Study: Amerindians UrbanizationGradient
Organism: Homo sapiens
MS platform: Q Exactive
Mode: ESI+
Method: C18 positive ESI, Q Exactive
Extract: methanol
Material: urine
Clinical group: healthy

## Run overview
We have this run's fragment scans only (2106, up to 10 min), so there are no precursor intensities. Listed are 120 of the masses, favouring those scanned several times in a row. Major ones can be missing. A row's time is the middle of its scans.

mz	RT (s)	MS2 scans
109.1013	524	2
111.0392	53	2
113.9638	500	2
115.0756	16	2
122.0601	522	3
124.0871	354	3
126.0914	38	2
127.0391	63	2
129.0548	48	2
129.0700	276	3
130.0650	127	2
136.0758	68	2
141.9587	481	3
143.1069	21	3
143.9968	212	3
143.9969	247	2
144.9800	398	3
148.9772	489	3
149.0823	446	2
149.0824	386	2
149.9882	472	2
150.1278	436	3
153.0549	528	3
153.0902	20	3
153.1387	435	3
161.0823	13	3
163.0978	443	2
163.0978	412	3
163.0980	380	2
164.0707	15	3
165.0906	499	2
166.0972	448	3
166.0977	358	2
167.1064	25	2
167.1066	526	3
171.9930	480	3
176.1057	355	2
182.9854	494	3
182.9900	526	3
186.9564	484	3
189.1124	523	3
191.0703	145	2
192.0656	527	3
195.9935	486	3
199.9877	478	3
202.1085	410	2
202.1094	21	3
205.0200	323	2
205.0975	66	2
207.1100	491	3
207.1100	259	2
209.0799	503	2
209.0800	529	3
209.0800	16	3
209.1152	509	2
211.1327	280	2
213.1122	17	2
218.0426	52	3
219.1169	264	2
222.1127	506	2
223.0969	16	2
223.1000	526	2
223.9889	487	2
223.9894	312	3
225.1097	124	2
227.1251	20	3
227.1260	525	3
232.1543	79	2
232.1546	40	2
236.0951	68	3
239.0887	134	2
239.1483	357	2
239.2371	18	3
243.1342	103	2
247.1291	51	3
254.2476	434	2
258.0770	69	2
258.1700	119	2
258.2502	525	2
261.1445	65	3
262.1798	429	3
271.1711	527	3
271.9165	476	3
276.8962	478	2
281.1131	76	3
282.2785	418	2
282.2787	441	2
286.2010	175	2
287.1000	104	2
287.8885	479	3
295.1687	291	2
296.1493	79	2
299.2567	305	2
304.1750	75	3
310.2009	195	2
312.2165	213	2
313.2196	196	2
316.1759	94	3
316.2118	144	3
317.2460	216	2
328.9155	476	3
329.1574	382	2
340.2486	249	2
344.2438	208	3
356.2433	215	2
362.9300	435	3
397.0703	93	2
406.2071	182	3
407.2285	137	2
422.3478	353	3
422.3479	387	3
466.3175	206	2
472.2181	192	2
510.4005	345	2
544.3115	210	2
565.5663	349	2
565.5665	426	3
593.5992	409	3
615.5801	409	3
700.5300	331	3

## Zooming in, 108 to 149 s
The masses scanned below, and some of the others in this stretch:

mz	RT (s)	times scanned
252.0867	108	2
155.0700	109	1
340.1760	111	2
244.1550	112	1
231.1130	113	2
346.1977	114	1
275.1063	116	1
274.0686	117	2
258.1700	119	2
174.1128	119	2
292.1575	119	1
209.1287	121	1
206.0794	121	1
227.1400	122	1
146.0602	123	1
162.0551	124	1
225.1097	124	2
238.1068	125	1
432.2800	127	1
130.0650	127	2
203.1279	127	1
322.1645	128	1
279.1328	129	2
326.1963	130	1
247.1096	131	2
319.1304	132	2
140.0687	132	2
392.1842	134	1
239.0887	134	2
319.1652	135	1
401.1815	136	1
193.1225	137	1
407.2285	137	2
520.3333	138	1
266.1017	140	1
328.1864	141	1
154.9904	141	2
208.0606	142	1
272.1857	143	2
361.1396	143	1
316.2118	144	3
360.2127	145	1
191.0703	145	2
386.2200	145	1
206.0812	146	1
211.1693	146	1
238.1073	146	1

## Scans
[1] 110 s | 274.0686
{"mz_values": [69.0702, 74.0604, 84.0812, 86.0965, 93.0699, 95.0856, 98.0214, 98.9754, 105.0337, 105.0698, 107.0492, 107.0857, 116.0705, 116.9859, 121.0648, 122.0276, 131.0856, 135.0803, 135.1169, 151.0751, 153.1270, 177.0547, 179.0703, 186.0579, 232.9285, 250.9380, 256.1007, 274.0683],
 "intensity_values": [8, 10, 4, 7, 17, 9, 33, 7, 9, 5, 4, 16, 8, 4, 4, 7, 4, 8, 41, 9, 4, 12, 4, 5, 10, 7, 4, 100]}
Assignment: C12H13NNaO5+; most likely C12H13NO5 as [M+Na]+. No structure assigned. Another ion of the same compound would help confirm this.
Peak assignments: m/z 274.0683 C12H13NNaO5+ precursor | m/z 179.0703 C10H11O3+ (C2H2NNaO2 lost) | m/z 177.0547 C10H9O3+ (C2H4NNaO2 lost) | m/z 151.0751 C9H11O2+ | m/z 135.0803 C9H11O+ | m/z 131.0856 C10H11+ | m/z 121.0648 C8H9O+ | m/z 116.0705 C5H10NO2+ | m/z 107.0857 C8H11+ | m/z 107.0492 C7H7O+ | m/z 105.0698 C8H9+ | m/z 105.0337 C7H5O+ | m/z 98.0214 C2H5NNaO2+ | m/z 95.0856 C7H11+ | m/z 93.0699 C7H9+ | m/z 84.0812 C5H10N+ | m/z 74.0604 C3H8NO+ | m/z 69.0702 C5H9+

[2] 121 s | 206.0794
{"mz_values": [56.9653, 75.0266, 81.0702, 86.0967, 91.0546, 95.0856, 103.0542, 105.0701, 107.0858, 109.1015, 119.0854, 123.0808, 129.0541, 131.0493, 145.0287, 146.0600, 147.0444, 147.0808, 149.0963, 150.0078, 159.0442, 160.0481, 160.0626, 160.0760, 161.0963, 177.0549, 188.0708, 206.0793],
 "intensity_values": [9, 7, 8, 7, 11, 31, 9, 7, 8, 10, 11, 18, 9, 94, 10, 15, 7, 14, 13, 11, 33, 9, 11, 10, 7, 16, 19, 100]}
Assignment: Ion formula C9H13NNaO3+; adduct and structure open. Likely class: Carboxylic acids and derivatives. Another ion of the same compound would help confirm this.
Peak assignments: m/z 206.0793 C9H13NNaO3+ precursor | m/z 147.0444 C9H7O2+ | m/z 146.0600 C9H8NO+ | m/z 131.0493 C9H7O+ | m/z 129.0541 C6H9O3+ (C3H4NNa lost) | m/z 123.0808 C8H11O+ (CH2NNaO2 lost) | m/z 119.0854 C9H11+ (H2NNaO3 lost) | m/z 109.1015 C8H13+ (CNNaO3 lost) | m/z 107.0858 C8H11+ (CH2NNaO3 lost) | m/z 105.0701 C8H9+ | m/z 103.0542 C8H7+ | m/z 95.0856 C7H11+ | m/z 91.0546 C7H7+ | m/z 86.0967 C5H12N+ | m/z 81.0702 C6H9+

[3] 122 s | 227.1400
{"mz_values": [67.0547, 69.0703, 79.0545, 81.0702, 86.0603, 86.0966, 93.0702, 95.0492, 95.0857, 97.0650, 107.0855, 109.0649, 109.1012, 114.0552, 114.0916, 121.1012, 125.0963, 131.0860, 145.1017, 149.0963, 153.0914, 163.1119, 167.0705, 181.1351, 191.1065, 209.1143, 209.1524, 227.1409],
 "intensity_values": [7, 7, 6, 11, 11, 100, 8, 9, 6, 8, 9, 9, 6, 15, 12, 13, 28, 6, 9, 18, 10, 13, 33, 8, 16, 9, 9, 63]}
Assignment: Candidate ion formulas, none certain: C11H19N2O3+ 0.55. Top candidate: [M+H]+ of C11H18N2O3. If C11H19N2O3+: fragment formulas: 167.0705 C9H11O3+, 153.0914 C9H13O2+, 149.0963 C10H13O+, 131.0860 C10H11+, 125.0963 C8H13O+, 121.1012 C9H13+, 114.0916 C6H12NO+, 114.0552 C5H8NO2+, 109.1012 C8H13+, 109.0649 C7H9O+, 107.0855 C8H11+, 97.0650 C6H9O+, 95.0857 C7H11+, 95.0492 C6H7O+, 93.0702 C7H9+, 86.0966 C5H12N+, 86.0603 C4H8NO+, 81.0702 C6H9+, 79.0545 C6H7+, 69.0703 C5H9+, 67.0547 C5H7+.

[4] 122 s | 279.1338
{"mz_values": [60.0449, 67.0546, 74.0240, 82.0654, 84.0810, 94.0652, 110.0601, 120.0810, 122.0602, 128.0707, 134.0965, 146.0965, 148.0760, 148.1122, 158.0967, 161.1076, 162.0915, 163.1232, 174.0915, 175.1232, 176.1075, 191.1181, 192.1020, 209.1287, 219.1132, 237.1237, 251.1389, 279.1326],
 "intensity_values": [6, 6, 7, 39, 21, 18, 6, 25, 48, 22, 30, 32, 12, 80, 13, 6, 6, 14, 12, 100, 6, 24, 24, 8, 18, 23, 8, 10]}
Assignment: Ion formula probably C14H19N2O4+.
Peak assignments: m/z 279.1326 C14H19N2O4+ precursor | m/z 251.1389 C13H19N2O3+ (CO lost) | m/z 237.1237 C12H17N2O3+ (C2H2O lost) | m/z 219.1132 C12H15N2O2+ (C2H4O2 lost) | m/z 209.1287 C11H17N2O2+ (C3H2O2 lost) | m/z 192.1020 C11H14NO2+ (C3H5NO2 lost) | m/z 191.1181 C11H15N2O+ (C3H4O3 lost) | m/z 176.1075 C11H14NO+ | m/z 175.1232 C11H15N2+ | m/z 174.0915 C11H12NO+ | m/z 163.1232 C10H15N2+ | m/z 162.0915 C10H12NO+ | m/z 161.1076 C10H13N2+ | m/z 158.0967 C11H12N+ | m/z 148.1122 C10H14N+ | m/z 148.0760 C9H10NO+ | m/z 146.0965 C10H12N+ | m/z 134.0965 C9H12N+ | m/z 128.0707 C6H10NO2+ | m/z 122.0602 C7H8NO+ | m/z 120.0810 C8H10N+ | m/z 110.0601 C6H8NO+ | m/z 94.0652 C6H8N+ | m/z 84.0810 C5H10N+ | m/z 82.0654 C5H8N+ | m/z 74.0240 C2H4NO2+ | m/z 67.0546 C5H7+ | m/z 60.0449 C2H6NO+

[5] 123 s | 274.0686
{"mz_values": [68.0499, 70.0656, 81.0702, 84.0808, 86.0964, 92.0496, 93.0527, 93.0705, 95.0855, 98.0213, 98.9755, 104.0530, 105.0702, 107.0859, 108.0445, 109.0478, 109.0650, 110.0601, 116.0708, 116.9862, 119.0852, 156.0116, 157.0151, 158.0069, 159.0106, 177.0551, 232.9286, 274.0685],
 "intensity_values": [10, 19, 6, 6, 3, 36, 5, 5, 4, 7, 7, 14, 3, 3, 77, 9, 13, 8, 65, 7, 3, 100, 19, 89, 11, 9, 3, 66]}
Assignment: C12H13NNaO5+; most likely C12H13NO5 as [M+Na]+. No structure assigned. Another ion of the same compound would help confirm this.
Peak assignments: m/z 274.0685 C12H13NNaO5+ precursor | m/z 177.0551 C10H9O3+ (C2H4NNaO2 lost) | m/z 158.0069 C3H5NNaO5+ | m/z 116.0708 C5H10NO2+ | m/z 110.0601 C6H8NO+ | m/z 109.0650 C7H9O+ | m/z 108.0445 C6H6NO+ | m/z 98.0213 C2H5NNaO2+ | m/z 93.0705 C7H9+ | m/z 92.0496 C6H6N+ | m/z 84.0808 C5H10N+ | m/z 81.0702 C6H9+ | m/z 70.0656 C4H8N+ | m/z 68.0499 C4H6N+

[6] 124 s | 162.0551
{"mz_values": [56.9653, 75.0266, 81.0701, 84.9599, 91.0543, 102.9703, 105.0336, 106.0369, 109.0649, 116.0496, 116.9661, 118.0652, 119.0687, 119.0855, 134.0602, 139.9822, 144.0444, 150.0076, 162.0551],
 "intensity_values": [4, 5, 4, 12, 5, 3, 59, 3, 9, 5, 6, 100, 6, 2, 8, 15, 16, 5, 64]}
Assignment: C9H8NO2+; most likely C9H7NO2 as [M+H]+. No structure assigned. This scan alone may not settle the call.
Peak assignments: m/z 162.0551 C9H8NO2+ precursor | m/z 144.0444 C9H6NO+ (H2O lost) | m/z 134.0602 C8H8NO+ (CO lost) | m/z 118.0652 C8H8N+ (CO2 lost) | m/z 116.0496 C8H6N+ (CH2O2 lost) | m/z 105.0336 C7H5O+ (C2H3NO lost) | m/z 91.0543 C7H7+ (C2HNO2 lost)

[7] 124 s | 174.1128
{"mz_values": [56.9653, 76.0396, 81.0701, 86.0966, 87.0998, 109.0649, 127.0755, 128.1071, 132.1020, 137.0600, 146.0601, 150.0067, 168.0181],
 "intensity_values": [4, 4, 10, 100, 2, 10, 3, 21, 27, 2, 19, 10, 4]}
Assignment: C8H15NO3, [M+H]+: N-acetyl-l-leucine or an isomer (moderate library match). CC(=O)NC(CC(C)C)C(=O)O.
Peak assignments: m/z 132.1020 C6H14NO2+ (C2H2O lost) | m/z 128.1071 C7H14NO+ (CH2O2 lost) | m/z 86.0966 C5H12N+ (C3H4O3 lost)

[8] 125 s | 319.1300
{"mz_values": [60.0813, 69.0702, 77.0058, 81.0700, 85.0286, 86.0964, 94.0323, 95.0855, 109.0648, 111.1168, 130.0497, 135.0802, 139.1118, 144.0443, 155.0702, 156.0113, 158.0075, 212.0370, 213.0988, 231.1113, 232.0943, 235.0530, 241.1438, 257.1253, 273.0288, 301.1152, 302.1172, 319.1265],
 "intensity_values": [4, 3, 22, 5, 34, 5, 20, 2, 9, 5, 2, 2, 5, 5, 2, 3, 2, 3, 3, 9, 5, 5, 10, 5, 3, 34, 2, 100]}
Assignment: Fragments with one fitting formula: 111.1168 C8H15+, 86.0964 C5H12N+, 85.0286 C4H5O2+, 81.0700 C6H9+, 69.0702 C5H9+, 60.0813 C3H10N+. Possible markers: 85.0286 (the acylcarnitine marker).

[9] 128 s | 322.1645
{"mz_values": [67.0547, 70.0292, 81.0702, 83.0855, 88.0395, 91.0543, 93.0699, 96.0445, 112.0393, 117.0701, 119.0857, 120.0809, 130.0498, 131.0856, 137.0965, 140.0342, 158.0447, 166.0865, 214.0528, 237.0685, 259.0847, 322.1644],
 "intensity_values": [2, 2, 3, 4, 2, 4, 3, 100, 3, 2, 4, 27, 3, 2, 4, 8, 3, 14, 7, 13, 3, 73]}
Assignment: Ion formula C17H24NO5+; adduct and structure open.
Peak assignments: m/z 322.1644 C17H24NO5+ precursor | m/z 166.0865 C9H12NO2+ | m/z 140.0342 C6H6NO3+ | m/z 137.0965 C9H13O+ | m/z 120.0809 C8H10N+ | m/z 96.0445 C5H6NO+

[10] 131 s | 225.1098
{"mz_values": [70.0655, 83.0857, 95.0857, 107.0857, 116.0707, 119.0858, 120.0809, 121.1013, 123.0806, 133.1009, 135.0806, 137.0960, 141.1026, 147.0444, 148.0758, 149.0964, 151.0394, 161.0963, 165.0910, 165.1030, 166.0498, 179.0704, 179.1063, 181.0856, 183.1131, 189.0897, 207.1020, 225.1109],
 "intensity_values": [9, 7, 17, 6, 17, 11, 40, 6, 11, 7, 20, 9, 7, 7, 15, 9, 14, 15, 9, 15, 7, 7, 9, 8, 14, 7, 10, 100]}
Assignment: Precursor loses 2 H2O to 189.0897. Fragments with one fitting formula: 120.0809 C8H10N+, 116.0707 C5H10NO2+, 95.0857 C7H11+, 83.0857 C6H11+, 70.0655 C4H8N+. Possible markers: 120.0809 (phenylalanine immonium), 70.0655 (proline immonium).

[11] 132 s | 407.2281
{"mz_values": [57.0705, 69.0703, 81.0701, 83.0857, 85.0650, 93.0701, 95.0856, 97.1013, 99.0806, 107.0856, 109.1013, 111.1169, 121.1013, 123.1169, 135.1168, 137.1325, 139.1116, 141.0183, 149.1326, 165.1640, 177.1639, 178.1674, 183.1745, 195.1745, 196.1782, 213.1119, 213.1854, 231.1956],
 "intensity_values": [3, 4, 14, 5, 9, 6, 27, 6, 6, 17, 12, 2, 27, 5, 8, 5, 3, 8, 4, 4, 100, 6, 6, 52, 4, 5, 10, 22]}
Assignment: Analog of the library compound (CC(O)CCC1C(COC2OC(CO)C(O)C(O)C2O)CC(O)CC1(C)C); mass difference +13.9793, +O -H2. That gives C19H34O9 ([M+H]+). Reads as CH2 oxidized to a carbonyl. The scaffold is a hypothesis.
Peak assignments: m/z 231.1956 C13H27O3+ | m/z 213.1854 C13H25O2+ | m/z 195.1745 C13H23O+ | m/z 183.1745 C12H23O+ | m/z 177.1639 C13H21+ | m/z 165.1640 C12H21+ | m/z 149.1326 C11H17+ | m/z 141.0183 C6H5O4+ | m/z 139.1116 C9H15O+ | m/z 137.1325 C10H17+ | m/z 135.1168 C10H15+ | m/z 123.1169 C9H15+ | m/z 121.1013 C9H13+ | m/z 111.1169 C8H15+ | m/z 109.1013 C8H13+ | m/z 107.0856 C8H11+ | m/z 99.0806 C6H11O+ | m/z 97.1013 C7H13+ | m/z 95.0856 C7H11+ | m/z 93.0701 C7H9+ | m/z 85.0650 C5H9O+ | m/z 83.0857 C6H11+ | m/z 81.0701 C6H9+

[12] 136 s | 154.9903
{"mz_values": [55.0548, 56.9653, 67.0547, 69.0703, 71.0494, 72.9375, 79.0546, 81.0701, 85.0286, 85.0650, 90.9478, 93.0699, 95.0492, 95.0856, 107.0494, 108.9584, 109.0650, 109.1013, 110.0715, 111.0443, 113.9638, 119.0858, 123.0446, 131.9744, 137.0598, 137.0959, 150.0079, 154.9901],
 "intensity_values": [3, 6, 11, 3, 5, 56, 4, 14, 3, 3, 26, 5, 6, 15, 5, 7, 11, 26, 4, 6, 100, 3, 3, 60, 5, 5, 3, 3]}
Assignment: Likely iron adduct ion: FeC4H7N2O+.

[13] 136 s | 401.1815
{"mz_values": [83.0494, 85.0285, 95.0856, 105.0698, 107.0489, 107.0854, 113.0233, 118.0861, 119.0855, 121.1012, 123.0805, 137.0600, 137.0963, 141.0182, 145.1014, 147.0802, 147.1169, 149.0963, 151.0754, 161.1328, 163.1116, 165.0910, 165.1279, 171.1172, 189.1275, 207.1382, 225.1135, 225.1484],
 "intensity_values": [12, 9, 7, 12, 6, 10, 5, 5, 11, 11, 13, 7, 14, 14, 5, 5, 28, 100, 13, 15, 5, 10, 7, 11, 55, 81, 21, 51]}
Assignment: C19H29O9+; most likely C19H28O9 as [M+H]+. No structure assigned.
Peak assignments: m/z 225.1484 C13H21O3+ | m/z 225.1135 C12H17O4+ | m/z 207.1382 C13H19O2+ | m/z 189.1275 C13H17O+ | m/z 171.1172 C13H15+ | m/z 165.1279 C11H17O+ | m/z 165.0910 C10H13O2+ | m/z 163.1116 C11H15O+ | m/z 161.1328 C12H17+ | m/z 151.0754 C9H11O2+ | m/z 149.0963 C10H13O+ | m/z 147.1169 C11H15+ | m/z 147.0802 C10H11O+ | m/z 145.1014 C11H13+ | m/z 141.0182 C6H5O4+ | m/z 137.0963 C9H13O+ | m/z 137.0600 C8H9O2+ | m/z 123.0805 C8H11O+ | m/z 121.1012 C9H13+ | m/z 119.0855 C9H11+ | m/z 113.0233 C5H5O3+ | m/z 107.0854 C8H11+ | m/z 107.0489 C7H7O+ | m/z 105.0698 C8H9+ | m/z 95.0856 C7H11+ | m/z 85.0285 C4H5O2+ | m/z 83.0494 C5H7O+

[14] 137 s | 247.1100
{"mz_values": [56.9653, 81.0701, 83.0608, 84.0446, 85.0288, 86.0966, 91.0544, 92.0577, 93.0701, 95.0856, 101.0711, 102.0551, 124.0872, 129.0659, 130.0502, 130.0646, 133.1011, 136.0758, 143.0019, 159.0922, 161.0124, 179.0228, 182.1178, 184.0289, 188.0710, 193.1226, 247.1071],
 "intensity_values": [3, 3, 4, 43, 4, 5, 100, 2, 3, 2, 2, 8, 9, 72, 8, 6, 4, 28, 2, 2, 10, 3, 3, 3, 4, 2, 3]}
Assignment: Ion formula C13H15N2O3+; adduct and structure open. Likely class: Carboxylic acids and derivatives.
Peak assignments: m/z 247.1071 C13H15N2O3+ precursor | m/z 188.0710 C11H10NO2+ (C2H5NO lost) | m/z 136.0758 C8H10NO+ | m/z 130.0646 C9H8N+ | m/z 130.0502 C5H8NO3+ | m/z 129.0659 C5H9N2O2+ | m/z 102.0551 C4H8NO2+ | m/z 91.0544 C7H7+ | m/z 85.0288 C4H5O2+ | m/z 84.0446 C4H6NO+

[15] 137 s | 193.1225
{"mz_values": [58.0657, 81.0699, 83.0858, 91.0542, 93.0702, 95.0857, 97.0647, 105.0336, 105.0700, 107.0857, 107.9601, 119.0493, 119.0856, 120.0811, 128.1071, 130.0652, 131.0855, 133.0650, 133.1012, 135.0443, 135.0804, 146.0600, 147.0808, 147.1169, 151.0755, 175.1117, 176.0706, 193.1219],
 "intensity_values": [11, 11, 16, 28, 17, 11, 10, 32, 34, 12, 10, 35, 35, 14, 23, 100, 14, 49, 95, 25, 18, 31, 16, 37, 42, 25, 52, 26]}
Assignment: Precursor loses H2O to 175.1117, C3H6 to 151.0755, CH2O2 to 147.1169, C2H4O2 to 133.1012. Fragments with one fitting formula: 147.1169 C11H15+, 133.1012 C10H13+, 131.0855 C10H11+, 120.0811 C8H10N+, 119.0856 C9H11+, 107.0857 C8H11+, 105.0700 C8H9+, 95.0857 C7H11+, 93.0702 C7H9+, 91.0542 C7H7+, 83.0858 C6H11+, 81.0699 C6H9+, 58.0657 C3H8N+. Possible markers: 91.0542 (benzyl or tropylium).

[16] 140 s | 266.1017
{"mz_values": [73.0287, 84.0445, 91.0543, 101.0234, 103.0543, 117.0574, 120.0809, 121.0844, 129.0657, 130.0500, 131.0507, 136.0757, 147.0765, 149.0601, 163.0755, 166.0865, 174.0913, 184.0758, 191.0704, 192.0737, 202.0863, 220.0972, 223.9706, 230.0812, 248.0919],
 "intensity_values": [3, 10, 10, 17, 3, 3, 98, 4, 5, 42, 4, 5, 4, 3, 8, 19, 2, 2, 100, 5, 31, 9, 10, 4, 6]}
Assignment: C13H16NO5+; most likely C13H15NO5 as [M+H]+. No structure assigned. Likely class: Carboxylic acids and derivatives.
Ranked candidates for C13H15NO5 [M+H]+: N-succinyl-phenylalanine, O=C(O)CCC(=O)NC(Cc1ccccc1)C(=O)O (0.47) | other (0.53)
Peak assignments: m/z 248.0919 C13H14NO4+ (H2O lost) | m/z 220.0972 C12H14NO3+ (CH2O2 lost) | m/z 202.0863 C12H12NO2+ (CH2O2 + H2O lost) | m/z 191.0704 C11H11O3+ (C2H5NO2 lost) | m/z 166.0865 C9H12NO2+ | m/z 163.0755 C10H11O2+ | m/z 136.0757 C8H10NO+ | m/z 130.0500 C5H8NO3+ | m/z 120.0809 C8H10N+ | m/z 101.0234 C4H5O3+ | m/z 91.0543 C7H7+ | m/z 84.0445 C4H6NO+

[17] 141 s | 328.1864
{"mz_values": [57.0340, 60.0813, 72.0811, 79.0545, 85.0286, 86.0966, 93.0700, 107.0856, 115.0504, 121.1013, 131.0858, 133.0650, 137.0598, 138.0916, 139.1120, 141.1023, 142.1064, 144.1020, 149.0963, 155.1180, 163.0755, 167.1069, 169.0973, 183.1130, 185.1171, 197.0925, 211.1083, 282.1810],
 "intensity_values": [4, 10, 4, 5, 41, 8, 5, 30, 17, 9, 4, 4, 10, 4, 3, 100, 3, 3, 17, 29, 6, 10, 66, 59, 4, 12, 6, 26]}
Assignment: Best formula C15H25N3O5 as [M+H]+; not identified further.
Peak assignments: m/z 282.1810 C14H24N3O3+ (CH2O2 lost) | m/z 211.1083 C10H15N2O3+ | m/z 197.0925 C9H13N2O3+ | m/z 183.1130 C9H15N2O2+ | m/z 169.0973 C8H13N2O2+ | m/z 167.1069 C10H15O2+ | m/z 163.0755 C10H11O2+ | m/z 155.1180 C8H15N2O+ | m/z 149.0963 C10H13O+ | m/z 141.1023 C7H13N2O+ | m/z 137.0598 C8H9O2+ | m/z 133.0650 C9H9O+ | m/z 121.1013 C9H13+ | m/z 115.0504 C4H7N2O2+ | m/z 107.0856 C8H11+ | m/z 93.0700 C7H9+ | m/z 86.0966 C5H12N+ | m/z 85.0286 C4H5O2+ | m/z 79.0545 C6H7+ | m/z 72.0811 C4H10N+ | m/z 60.0813 C3H10N+ | m/z 57.0340 C3H5O+

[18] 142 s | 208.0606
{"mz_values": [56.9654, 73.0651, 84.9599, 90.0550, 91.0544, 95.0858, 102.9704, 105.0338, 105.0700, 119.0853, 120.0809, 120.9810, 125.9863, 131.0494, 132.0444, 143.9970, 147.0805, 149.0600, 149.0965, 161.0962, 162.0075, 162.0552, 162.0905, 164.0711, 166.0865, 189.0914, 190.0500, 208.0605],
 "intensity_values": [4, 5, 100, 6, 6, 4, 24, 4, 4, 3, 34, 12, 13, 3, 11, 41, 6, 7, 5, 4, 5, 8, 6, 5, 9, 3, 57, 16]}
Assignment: Ion formula probably C10H10NO4+. Much of the strong signal is not assigned to this ion.

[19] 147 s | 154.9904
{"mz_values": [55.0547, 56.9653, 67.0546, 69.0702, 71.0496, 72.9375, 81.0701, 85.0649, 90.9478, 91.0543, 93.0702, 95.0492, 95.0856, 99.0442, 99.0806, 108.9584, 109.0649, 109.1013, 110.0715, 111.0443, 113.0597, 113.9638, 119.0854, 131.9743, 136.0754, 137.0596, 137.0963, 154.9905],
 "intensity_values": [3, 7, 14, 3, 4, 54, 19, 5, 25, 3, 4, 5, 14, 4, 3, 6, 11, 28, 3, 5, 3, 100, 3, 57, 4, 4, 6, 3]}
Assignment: Likely iron adduct ion: FeC4H7N2O+.

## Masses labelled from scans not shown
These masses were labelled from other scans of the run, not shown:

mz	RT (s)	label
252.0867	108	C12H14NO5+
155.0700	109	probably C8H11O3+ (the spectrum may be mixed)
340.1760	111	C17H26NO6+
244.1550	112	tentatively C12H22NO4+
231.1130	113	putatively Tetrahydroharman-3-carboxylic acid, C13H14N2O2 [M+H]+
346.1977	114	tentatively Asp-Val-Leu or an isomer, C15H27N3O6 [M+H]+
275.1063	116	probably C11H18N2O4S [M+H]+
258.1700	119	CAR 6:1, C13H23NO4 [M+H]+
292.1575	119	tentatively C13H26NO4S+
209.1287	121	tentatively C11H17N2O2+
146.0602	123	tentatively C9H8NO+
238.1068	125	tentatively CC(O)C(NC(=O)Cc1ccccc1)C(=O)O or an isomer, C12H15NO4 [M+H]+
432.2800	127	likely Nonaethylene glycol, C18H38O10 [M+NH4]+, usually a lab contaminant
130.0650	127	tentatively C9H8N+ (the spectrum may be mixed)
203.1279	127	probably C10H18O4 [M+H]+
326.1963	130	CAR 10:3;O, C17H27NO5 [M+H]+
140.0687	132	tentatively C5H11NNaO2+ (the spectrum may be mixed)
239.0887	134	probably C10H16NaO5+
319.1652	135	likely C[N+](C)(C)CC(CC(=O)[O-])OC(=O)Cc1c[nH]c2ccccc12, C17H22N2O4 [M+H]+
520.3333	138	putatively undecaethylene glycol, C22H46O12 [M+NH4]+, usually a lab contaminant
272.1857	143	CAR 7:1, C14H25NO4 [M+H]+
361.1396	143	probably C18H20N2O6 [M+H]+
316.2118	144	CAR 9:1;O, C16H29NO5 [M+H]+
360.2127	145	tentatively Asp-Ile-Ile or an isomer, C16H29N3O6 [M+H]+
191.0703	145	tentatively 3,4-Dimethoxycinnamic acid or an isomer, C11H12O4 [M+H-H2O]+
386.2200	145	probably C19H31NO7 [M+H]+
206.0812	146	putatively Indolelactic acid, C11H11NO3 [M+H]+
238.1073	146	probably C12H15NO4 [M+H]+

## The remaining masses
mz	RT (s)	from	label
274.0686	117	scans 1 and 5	probably C12H13NO5 [M+Na]+
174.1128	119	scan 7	tentatively N-acetyl-l-leucine or an isomer, C8H15NO3 [M+H]+
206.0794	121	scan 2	probably C9H13NNaO3+
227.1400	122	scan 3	unknown
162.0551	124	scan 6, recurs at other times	probably C9H7NO2 [M+H]+ (perhaps background, or a peak's tail)
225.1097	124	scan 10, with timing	probably [M+Na]+ of the molecule that gives 203.1279 (C10H18O4)
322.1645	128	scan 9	C17H24NO5+
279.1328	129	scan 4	tentatively C14H19N2O4+
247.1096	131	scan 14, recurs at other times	C13H15N2O3+ (perhaps background, or a peak's tail)
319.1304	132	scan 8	unknown
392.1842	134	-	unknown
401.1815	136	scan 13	probably C19H28O9 [M+H]+
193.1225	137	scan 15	unknown
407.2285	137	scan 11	probably C19H34O9 [M+H]+
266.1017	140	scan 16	probably C13H15NO5 [M+H]+
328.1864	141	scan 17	probably C15H25N3O5 [M+H]+
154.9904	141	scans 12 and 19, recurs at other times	probably an iron adduct ion (perhaps background, or a peak's tail)
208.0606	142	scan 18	tentatively C10H10NO4+ (the spectrum may be mixed)
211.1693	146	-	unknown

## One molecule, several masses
- At 127 s, 2 masses probably come from one molecule, C10H18O4: 203.1279 [M+H]+ and 225.1097 [M+Na]+.